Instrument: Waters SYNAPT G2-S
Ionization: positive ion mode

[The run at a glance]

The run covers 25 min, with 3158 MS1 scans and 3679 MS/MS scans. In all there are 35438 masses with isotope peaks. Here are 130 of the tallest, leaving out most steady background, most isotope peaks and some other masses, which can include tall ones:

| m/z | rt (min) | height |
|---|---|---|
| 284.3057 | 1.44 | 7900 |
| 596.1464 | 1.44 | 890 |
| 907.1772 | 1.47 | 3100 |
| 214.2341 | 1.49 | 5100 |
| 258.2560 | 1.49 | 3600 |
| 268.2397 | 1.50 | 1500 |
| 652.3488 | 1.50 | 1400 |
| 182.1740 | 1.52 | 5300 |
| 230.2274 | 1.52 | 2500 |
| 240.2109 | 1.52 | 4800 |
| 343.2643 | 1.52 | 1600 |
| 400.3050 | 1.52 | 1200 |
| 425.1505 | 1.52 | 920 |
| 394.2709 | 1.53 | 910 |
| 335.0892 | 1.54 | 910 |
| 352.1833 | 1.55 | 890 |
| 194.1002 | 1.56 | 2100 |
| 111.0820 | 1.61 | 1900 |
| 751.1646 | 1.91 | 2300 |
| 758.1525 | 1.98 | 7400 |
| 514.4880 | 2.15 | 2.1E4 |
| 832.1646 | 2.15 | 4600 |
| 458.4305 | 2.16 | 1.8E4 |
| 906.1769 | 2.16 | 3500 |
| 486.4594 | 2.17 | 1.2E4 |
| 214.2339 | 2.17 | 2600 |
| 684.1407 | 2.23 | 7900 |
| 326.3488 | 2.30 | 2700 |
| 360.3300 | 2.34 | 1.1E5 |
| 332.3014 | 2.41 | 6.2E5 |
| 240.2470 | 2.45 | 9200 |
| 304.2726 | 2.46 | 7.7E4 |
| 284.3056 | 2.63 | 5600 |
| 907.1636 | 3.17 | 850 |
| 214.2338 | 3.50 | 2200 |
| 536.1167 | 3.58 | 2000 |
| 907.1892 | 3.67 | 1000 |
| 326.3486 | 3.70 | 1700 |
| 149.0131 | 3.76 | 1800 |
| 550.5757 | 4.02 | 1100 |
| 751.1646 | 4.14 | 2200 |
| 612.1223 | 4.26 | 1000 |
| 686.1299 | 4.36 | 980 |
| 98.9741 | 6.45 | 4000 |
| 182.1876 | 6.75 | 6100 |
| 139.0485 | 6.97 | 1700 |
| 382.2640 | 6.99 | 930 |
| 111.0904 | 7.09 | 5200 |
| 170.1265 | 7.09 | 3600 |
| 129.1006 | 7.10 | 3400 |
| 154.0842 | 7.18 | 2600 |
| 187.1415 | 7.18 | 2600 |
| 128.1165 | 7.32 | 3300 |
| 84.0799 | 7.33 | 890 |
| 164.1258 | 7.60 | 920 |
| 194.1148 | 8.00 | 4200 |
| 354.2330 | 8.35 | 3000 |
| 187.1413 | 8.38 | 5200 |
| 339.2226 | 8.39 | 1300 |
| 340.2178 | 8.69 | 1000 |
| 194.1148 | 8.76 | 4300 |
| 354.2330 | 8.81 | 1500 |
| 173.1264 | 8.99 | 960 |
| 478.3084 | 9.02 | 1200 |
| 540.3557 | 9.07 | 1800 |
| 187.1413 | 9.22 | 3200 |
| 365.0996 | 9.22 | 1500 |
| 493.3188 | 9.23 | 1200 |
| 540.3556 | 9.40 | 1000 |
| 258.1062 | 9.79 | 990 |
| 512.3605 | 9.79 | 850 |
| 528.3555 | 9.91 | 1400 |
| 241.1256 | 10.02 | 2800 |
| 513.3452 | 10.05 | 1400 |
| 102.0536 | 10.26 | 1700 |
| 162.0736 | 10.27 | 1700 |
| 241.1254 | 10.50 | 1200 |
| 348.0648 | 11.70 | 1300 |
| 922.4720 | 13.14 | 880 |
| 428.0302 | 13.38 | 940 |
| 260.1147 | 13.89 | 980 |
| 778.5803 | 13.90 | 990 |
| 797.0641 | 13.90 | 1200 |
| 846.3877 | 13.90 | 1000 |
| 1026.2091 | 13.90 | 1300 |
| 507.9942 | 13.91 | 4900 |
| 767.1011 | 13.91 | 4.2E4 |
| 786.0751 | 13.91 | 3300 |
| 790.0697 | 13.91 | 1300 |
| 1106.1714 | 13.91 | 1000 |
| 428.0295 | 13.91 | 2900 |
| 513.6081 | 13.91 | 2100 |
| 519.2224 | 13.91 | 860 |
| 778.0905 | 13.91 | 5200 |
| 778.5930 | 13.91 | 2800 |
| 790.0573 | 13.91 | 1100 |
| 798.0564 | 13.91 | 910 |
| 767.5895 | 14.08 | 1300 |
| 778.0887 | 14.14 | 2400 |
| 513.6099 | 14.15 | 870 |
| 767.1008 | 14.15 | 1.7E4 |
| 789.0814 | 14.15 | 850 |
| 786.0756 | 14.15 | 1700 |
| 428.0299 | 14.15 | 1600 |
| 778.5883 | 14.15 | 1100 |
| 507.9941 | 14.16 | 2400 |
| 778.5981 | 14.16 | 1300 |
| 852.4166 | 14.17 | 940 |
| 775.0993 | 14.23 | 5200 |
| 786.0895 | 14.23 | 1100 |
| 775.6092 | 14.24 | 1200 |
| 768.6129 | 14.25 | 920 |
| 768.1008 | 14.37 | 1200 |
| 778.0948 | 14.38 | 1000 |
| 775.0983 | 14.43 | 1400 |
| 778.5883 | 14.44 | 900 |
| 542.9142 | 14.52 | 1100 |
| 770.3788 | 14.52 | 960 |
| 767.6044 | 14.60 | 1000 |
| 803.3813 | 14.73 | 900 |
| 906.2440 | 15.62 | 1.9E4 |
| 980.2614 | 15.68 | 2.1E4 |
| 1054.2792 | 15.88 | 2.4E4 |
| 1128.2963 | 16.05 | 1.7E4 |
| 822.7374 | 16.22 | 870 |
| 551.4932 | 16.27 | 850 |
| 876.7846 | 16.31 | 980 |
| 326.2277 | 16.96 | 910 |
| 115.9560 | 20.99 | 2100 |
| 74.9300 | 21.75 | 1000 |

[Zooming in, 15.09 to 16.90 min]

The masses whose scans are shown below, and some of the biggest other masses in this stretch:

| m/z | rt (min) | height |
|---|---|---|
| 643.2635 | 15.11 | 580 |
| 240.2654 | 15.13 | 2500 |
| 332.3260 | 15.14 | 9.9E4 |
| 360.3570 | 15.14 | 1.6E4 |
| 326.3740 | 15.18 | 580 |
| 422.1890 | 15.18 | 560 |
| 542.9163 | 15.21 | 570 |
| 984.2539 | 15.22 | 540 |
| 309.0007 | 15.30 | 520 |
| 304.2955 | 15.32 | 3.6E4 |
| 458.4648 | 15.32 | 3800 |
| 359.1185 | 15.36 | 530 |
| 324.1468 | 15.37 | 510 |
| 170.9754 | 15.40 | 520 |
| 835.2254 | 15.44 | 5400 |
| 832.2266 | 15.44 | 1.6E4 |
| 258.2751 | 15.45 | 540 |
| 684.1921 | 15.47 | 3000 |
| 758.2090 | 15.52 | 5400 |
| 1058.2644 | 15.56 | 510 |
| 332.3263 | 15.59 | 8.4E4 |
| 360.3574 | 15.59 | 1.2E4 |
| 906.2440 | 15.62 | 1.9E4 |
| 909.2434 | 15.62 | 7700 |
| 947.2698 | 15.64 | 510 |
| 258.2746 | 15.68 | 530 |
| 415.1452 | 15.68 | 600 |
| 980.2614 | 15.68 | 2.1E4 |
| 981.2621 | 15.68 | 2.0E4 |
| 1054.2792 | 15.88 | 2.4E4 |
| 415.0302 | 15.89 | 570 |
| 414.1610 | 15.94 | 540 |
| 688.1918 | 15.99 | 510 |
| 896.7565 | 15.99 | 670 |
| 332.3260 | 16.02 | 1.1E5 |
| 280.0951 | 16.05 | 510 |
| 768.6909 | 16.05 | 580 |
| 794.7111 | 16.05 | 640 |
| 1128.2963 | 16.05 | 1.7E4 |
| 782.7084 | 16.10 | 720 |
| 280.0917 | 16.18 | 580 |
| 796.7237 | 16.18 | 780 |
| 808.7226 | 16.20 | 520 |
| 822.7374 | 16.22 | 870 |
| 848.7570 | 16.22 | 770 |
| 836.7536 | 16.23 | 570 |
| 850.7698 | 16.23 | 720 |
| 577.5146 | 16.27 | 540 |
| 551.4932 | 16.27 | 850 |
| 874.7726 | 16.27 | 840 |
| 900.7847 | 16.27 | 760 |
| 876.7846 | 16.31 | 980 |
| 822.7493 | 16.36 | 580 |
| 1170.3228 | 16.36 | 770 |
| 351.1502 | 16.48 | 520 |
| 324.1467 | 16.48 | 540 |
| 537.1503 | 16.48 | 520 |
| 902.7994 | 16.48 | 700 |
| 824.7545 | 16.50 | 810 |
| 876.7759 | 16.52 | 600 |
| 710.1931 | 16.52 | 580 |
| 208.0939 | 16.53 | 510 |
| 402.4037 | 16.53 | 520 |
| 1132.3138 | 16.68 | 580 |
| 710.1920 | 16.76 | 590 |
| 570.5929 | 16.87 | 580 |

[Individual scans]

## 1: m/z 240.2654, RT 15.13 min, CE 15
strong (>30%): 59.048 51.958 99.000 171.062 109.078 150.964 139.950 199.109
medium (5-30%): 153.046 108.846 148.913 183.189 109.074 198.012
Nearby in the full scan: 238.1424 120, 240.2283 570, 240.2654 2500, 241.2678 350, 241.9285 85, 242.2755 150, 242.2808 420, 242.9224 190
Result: The ion is C16H34N+. May be an in-source fragment. Much of the strong signal is not assigned to this ion.

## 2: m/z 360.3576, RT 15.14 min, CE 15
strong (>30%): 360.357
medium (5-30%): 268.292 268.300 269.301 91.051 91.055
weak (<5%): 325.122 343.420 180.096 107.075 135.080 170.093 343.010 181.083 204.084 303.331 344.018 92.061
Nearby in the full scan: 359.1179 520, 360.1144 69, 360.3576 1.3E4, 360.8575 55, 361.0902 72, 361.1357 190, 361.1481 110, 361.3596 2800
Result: Ion formula probably C25H46N+. This scan alone may not settle the call.

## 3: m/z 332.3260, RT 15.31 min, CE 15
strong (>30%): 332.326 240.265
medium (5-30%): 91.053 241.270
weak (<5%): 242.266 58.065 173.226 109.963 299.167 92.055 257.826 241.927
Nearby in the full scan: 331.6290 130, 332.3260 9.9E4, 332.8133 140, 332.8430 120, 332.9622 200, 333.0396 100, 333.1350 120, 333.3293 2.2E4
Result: [M]+ of C23H42N: Benzyl-dimethyl-tetradecylammonium, CCCCCCCCCCCCCC[N+](C)(C)Cc1ccccc1, or an isomer much like it. Confidence 0.97. Class: Benzene and substituted derivatives.
Peak assignments: m/z 332.326 C23H42N+ precursor | m/z 240.265 C16H34N+ (loss of C7H8) | m/z 91.053 C7H7+

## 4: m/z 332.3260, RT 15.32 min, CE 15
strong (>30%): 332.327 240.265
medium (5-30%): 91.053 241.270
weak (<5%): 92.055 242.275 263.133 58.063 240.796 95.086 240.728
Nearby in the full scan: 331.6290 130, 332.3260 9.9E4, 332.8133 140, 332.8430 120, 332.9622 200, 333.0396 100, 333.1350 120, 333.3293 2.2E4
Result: [M]+ of C23H42N: Benzyl-dimethyl-tetradecylammonium, CCCCCCCCCCCCCC[N+](C)(C)Cc1ccccc1, or an isomer much like it. Confidence 0.97.
Peak assignments: m/z 332.327 C23H42N+ precursor | m/z 240.265 C16H34N+ (loss of C7H8) | m/z 91.053 C7H7+

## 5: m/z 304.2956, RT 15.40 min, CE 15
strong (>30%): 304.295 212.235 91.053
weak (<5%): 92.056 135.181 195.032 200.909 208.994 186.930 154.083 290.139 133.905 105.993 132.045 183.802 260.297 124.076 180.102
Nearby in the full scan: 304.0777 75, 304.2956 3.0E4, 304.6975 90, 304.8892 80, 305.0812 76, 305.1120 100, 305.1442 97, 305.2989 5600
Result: Tentatively Benzododecinium, CCCCCCCCCCCC[N+](C)(C)Cc1ccccc1 or a related isomer (C21H38N, [M]+). Confidence 0.58. Class: Benzene and substituted derivatives. This scan alone may not settle the call.
Peak assignments: m/z 304.295 C21H38N+ precursor | m/z 212.235 C14H30N+ (loss of C7H8) | m/z 91.053 C7H7+

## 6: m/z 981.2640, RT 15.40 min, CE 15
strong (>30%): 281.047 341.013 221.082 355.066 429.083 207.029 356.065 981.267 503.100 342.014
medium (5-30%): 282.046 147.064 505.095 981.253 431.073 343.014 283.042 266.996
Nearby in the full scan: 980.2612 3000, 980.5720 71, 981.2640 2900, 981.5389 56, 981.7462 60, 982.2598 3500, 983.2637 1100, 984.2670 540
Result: Likely siloxane background ion. This scan alone may not settle the call. Confidence 0.91.

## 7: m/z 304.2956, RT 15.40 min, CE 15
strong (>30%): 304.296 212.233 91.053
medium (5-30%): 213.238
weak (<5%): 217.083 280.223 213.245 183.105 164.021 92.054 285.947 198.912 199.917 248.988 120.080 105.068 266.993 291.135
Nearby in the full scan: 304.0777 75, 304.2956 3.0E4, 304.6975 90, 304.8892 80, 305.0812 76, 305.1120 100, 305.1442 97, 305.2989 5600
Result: The ion is C21H38N+. This scan alone may not settle the call.

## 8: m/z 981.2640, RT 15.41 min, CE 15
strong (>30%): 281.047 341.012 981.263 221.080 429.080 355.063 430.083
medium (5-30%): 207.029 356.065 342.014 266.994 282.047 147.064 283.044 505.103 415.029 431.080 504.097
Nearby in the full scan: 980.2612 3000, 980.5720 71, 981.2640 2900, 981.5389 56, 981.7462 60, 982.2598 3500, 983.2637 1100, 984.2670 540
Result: Likely siloxane background ion. This scan alone may not settle the call. Confidence 0.89.

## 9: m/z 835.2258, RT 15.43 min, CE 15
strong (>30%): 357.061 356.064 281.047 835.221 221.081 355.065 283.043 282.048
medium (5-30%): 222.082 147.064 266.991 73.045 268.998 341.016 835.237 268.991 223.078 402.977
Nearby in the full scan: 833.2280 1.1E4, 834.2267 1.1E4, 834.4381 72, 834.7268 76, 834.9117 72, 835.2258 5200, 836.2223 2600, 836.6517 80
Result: Likely siloxane background ion. This scan alone may not settle the call. Confidence 0.93.

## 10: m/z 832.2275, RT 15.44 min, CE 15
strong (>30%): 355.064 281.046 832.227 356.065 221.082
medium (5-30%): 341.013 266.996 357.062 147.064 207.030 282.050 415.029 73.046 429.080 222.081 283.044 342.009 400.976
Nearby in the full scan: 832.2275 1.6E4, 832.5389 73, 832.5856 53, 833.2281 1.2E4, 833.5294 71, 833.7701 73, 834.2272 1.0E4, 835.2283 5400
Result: Likely siloxane background ion. Confidence 0.95.

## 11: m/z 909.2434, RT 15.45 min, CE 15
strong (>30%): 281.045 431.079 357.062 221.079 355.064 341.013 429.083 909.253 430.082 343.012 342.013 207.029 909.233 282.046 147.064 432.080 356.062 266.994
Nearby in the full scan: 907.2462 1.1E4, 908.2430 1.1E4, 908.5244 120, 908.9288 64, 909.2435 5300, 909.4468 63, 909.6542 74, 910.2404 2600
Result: Likely siloxane background ion. This scan alone may not settle the call. Confidence 0.93.

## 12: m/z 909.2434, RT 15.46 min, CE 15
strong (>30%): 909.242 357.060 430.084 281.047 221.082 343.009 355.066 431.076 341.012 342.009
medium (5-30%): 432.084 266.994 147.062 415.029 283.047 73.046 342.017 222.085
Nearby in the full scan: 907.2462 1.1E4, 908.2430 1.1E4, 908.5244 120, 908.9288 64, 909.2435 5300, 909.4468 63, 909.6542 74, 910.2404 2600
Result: Likely siloxane background ion. This scan alone may not settle the call. Confidence 0.93.

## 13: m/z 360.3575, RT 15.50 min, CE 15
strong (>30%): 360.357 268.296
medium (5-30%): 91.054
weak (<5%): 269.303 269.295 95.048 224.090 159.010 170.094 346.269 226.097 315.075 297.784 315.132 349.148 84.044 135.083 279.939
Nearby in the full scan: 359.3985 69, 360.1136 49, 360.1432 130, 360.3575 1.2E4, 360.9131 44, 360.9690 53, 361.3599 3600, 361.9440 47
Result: [M]+ of C25H46N; probably Cetalkonium, CCCCCCCCCCCCCCCC[N+](C)(C)Cc1ccccc1 or a near isomer. This scan alone may not settle the call. Confidence 0.77.
Peak assignments: m/z 360.357 C25H46N+ precursor | m/z 268.296 C18H38N+ (loss of C7H8) | m/z 91.054 C7H7+

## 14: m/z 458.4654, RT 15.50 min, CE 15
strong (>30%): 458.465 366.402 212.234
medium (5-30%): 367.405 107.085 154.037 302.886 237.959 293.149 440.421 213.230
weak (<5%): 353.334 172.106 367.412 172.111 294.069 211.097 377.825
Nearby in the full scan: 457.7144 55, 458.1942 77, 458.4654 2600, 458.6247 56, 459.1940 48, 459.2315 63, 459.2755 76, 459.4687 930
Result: Ion formula probably C32H60N+. This scan alone may not settle the call.

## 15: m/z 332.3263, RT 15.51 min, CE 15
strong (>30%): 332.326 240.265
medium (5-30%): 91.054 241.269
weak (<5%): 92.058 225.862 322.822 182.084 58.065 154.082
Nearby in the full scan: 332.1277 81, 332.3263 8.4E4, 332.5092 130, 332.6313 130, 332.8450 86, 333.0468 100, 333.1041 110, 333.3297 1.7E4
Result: [M]+ of C23H42N: Benzyl-dimethyl-tetradecylammonium, CCCCCCCCCCCCCC[N+](C)(C)Cc1ccccc1, or an isomer much like it. Confidence 0.97.
Peak assignments: m/z 332.326 C23H42N+ precursor | m/z 240.265 C16H34N+ (loss of C7H8) | m/z 91.054 C7H7+

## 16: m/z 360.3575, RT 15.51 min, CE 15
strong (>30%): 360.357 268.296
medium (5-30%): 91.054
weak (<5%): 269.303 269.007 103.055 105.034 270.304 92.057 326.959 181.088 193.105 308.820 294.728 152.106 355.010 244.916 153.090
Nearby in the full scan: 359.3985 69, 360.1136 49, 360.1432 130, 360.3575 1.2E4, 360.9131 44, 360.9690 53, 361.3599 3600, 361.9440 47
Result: [M]+ of C25H46N; probably Cetalkonium, CCCCCCCCCCCCCCCC[N+](C)(C)Cc1ccccc1 or a near isomer. Confidence 0.76. Class: Benzene and substituted derivatives.
Peak assignments: m/z 360.357 C25H46N+ precursor | m/z 268.296 C18H38N+ (loss of C7H8) | m/z 103.055 C8H7+ | m/z 91.054 C7H7+

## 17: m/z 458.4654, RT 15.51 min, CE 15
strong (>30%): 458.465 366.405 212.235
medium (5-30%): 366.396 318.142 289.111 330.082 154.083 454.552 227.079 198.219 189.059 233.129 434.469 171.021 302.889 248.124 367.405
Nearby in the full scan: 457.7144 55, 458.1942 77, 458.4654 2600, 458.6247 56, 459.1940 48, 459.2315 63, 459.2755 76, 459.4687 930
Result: Ion formula probably C32H60N+. This scan alone may not settle the call.

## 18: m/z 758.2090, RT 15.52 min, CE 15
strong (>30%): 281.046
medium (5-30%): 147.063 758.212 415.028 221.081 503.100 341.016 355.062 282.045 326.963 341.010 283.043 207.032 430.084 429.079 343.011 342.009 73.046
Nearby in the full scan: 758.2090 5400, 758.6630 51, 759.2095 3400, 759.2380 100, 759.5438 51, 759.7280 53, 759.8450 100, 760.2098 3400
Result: Likely siloxane background ion. Confidence 0.95.

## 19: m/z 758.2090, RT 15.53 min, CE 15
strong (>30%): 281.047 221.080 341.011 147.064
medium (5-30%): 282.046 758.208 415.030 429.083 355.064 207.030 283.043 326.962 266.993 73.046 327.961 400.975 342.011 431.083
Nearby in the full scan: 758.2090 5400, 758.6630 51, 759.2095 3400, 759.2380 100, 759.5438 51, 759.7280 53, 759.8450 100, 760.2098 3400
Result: Likely siloxane background ion. Confidence 0.95.

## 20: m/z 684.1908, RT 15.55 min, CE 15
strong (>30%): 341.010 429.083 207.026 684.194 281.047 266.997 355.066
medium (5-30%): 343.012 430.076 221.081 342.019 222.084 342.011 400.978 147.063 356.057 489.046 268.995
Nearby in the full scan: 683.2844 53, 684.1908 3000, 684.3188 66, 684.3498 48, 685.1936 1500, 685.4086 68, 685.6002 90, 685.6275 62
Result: Likely siloxane background ion. This scan alone may not settle the call. Confidence 0.93.

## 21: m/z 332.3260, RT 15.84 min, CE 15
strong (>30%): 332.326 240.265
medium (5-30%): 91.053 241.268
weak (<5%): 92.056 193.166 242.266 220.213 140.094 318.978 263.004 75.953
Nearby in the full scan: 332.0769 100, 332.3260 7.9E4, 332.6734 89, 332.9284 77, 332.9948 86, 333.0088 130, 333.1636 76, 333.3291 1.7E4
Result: [M]+ of C23H42N: Benzyl-dimethyl-tetradecylammonium, CCCCCCCCCCCCCC[N+](C)(C)Cc1ccccc1, or an isomer much like it. Confidence 0.97. Class: Benzene and substituted derivatives.
Peak assignments: m/z 240.265 C16H34N+ (loss of C7H8) | m/z 91.053 C7H7+

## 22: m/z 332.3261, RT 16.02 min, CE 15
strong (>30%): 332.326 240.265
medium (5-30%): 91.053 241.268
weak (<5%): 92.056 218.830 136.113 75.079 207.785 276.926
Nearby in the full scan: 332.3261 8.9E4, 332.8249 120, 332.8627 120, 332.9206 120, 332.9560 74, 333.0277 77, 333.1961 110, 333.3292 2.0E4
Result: [M]+ of C23H42N: Benzyl-dimethyl-tetradecylammonium, CCCCCCCCCCCCCC[N+](C)(C)Cc1ccccc1, or an isomer much like it. Confidence 0.97. Class: Benzene and substituted derivatives.
Peak assignments: m/z 240.265 C16H34N+ (loss of C7H8) | m/z 91.053 C7H7+

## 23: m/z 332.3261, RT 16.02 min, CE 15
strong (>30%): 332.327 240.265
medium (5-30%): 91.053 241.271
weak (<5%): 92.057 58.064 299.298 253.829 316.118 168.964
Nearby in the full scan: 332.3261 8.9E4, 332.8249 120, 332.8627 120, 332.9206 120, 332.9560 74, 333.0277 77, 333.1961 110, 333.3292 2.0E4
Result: [M]+ of C23H42N: Benzyl-dimethyl-tetradecylammonium, CCCCCCCCCCCCCC[N+](C)(C)Cc1ccccc1, or an isomer much like it. Confidence 0.97. Class: Benzene and substituted derivatives.
Peak assignments: m/z 332.327 C23H42N+ precursor | m/z 240.265 C16H34N+ (loss of C7H8) | m/z 91.053 C7H7+

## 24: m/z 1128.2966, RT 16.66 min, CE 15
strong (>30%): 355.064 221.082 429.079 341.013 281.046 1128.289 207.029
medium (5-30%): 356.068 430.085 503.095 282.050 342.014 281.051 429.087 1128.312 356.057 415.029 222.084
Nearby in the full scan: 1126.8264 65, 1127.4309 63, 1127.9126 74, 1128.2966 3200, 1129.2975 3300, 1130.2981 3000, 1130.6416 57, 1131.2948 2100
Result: Likely siloxane background ion. Confidence 0.95.

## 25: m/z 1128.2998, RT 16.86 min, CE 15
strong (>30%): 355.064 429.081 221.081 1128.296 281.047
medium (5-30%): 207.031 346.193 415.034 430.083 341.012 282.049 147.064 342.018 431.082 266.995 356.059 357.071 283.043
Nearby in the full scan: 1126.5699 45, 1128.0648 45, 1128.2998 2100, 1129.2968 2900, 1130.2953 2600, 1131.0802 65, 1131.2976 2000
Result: Likely siloxane background ion. This scan alone may not settle the call. Confidence 0.93.

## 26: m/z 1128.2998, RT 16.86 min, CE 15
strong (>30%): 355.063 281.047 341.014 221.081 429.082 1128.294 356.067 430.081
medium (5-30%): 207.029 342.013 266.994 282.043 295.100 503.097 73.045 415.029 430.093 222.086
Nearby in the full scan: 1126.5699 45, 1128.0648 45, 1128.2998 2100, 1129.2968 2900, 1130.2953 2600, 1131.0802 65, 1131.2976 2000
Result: Likely siloxane background ion. Confidence 0.95.

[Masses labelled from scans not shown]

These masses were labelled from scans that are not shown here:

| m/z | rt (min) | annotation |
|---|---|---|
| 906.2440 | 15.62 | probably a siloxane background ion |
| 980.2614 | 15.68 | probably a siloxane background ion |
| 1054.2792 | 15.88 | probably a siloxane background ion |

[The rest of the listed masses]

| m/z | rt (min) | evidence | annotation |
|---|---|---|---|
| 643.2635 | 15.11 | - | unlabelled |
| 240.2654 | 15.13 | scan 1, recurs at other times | probably C16H34N+ (the spectrum may be mixed) (perhaps background, or a peak's tail) |
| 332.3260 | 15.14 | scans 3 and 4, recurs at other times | Benzyl-dimethyl-tetradecylammonium or an isomer, C23H42N [M]+, usually a lab contaminant (perhaps background, or a peak's tail) |
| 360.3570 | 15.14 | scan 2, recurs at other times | tentatively C25H46N+ (perhaps background, or a peak's tail) |
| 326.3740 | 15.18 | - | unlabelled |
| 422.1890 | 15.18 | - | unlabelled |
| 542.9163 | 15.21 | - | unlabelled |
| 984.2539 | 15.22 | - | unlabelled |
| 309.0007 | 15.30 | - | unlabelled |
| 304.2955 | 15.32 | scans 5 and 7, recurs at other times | tentatively Benzododecinium or an isomer, C21H38N [M]+, usually a lab contaminant (perhaps background, or a peak's tail) |
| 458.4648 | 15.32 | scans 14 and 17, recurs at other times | tentatively C32H60N+ (perhaps background, or a peak's tail) |
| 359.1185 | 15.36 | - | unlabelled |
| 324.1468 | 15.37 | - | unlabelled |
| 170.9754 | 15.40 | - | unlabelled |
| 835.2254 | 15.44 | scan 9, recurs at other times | probably a siloxane background ion (perhaps background, or a peak's tail) |
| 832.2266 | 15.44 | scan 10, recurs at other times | probably a siloxane background ion (perhaps background, or a peak's tail) |
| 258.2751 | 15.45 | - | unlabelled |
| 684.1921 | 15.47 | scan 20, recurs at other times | probably a siloxane background ion (perhaps background, or a peak's tail) |
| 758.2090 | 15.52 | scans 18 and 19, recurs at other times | probably a siloxane background ion (perhaps background, or a peak's tail) |
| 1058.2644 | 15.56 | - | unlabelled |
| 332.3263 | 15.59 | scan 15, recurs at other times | Benzyl-dimethyl-tetradecylammonium or an isomer, C23H42N [M]+, usually a lab contaminant (perhaps background, or a peak's tail) |
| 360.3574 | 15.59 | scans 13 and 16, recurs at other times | likely Cetalkonium or an isomer, C25H46N [M]+, usually a lab contaminant (perhaps background, or a peak's tail) |
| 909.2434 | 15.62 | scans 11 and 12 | probably a siloxane background ion |
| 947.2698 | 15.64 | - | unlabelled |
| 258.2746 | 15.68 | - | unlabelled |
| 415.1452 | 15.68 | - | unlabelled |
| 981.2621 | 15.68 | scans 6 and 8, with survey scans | probably an isotope peak of 980.2614 |
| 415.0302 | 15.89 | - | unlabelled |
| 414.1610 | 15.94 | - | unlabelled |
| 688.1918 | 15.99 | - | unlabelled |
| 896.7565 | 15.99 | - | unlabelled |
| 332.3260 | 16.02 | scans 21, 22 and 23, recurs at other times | Benzyl-dimethyl-tetradecylammonium or an isomer, C23H42N [M]+, usually a lab contaminant (perhaps background, or a peak's tail) |
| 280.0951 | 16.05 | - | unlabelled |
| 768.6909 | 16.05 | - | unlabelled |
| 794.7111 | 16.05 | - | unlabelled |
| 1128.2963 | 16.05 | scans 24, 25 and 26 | probably a siloxane background ion |
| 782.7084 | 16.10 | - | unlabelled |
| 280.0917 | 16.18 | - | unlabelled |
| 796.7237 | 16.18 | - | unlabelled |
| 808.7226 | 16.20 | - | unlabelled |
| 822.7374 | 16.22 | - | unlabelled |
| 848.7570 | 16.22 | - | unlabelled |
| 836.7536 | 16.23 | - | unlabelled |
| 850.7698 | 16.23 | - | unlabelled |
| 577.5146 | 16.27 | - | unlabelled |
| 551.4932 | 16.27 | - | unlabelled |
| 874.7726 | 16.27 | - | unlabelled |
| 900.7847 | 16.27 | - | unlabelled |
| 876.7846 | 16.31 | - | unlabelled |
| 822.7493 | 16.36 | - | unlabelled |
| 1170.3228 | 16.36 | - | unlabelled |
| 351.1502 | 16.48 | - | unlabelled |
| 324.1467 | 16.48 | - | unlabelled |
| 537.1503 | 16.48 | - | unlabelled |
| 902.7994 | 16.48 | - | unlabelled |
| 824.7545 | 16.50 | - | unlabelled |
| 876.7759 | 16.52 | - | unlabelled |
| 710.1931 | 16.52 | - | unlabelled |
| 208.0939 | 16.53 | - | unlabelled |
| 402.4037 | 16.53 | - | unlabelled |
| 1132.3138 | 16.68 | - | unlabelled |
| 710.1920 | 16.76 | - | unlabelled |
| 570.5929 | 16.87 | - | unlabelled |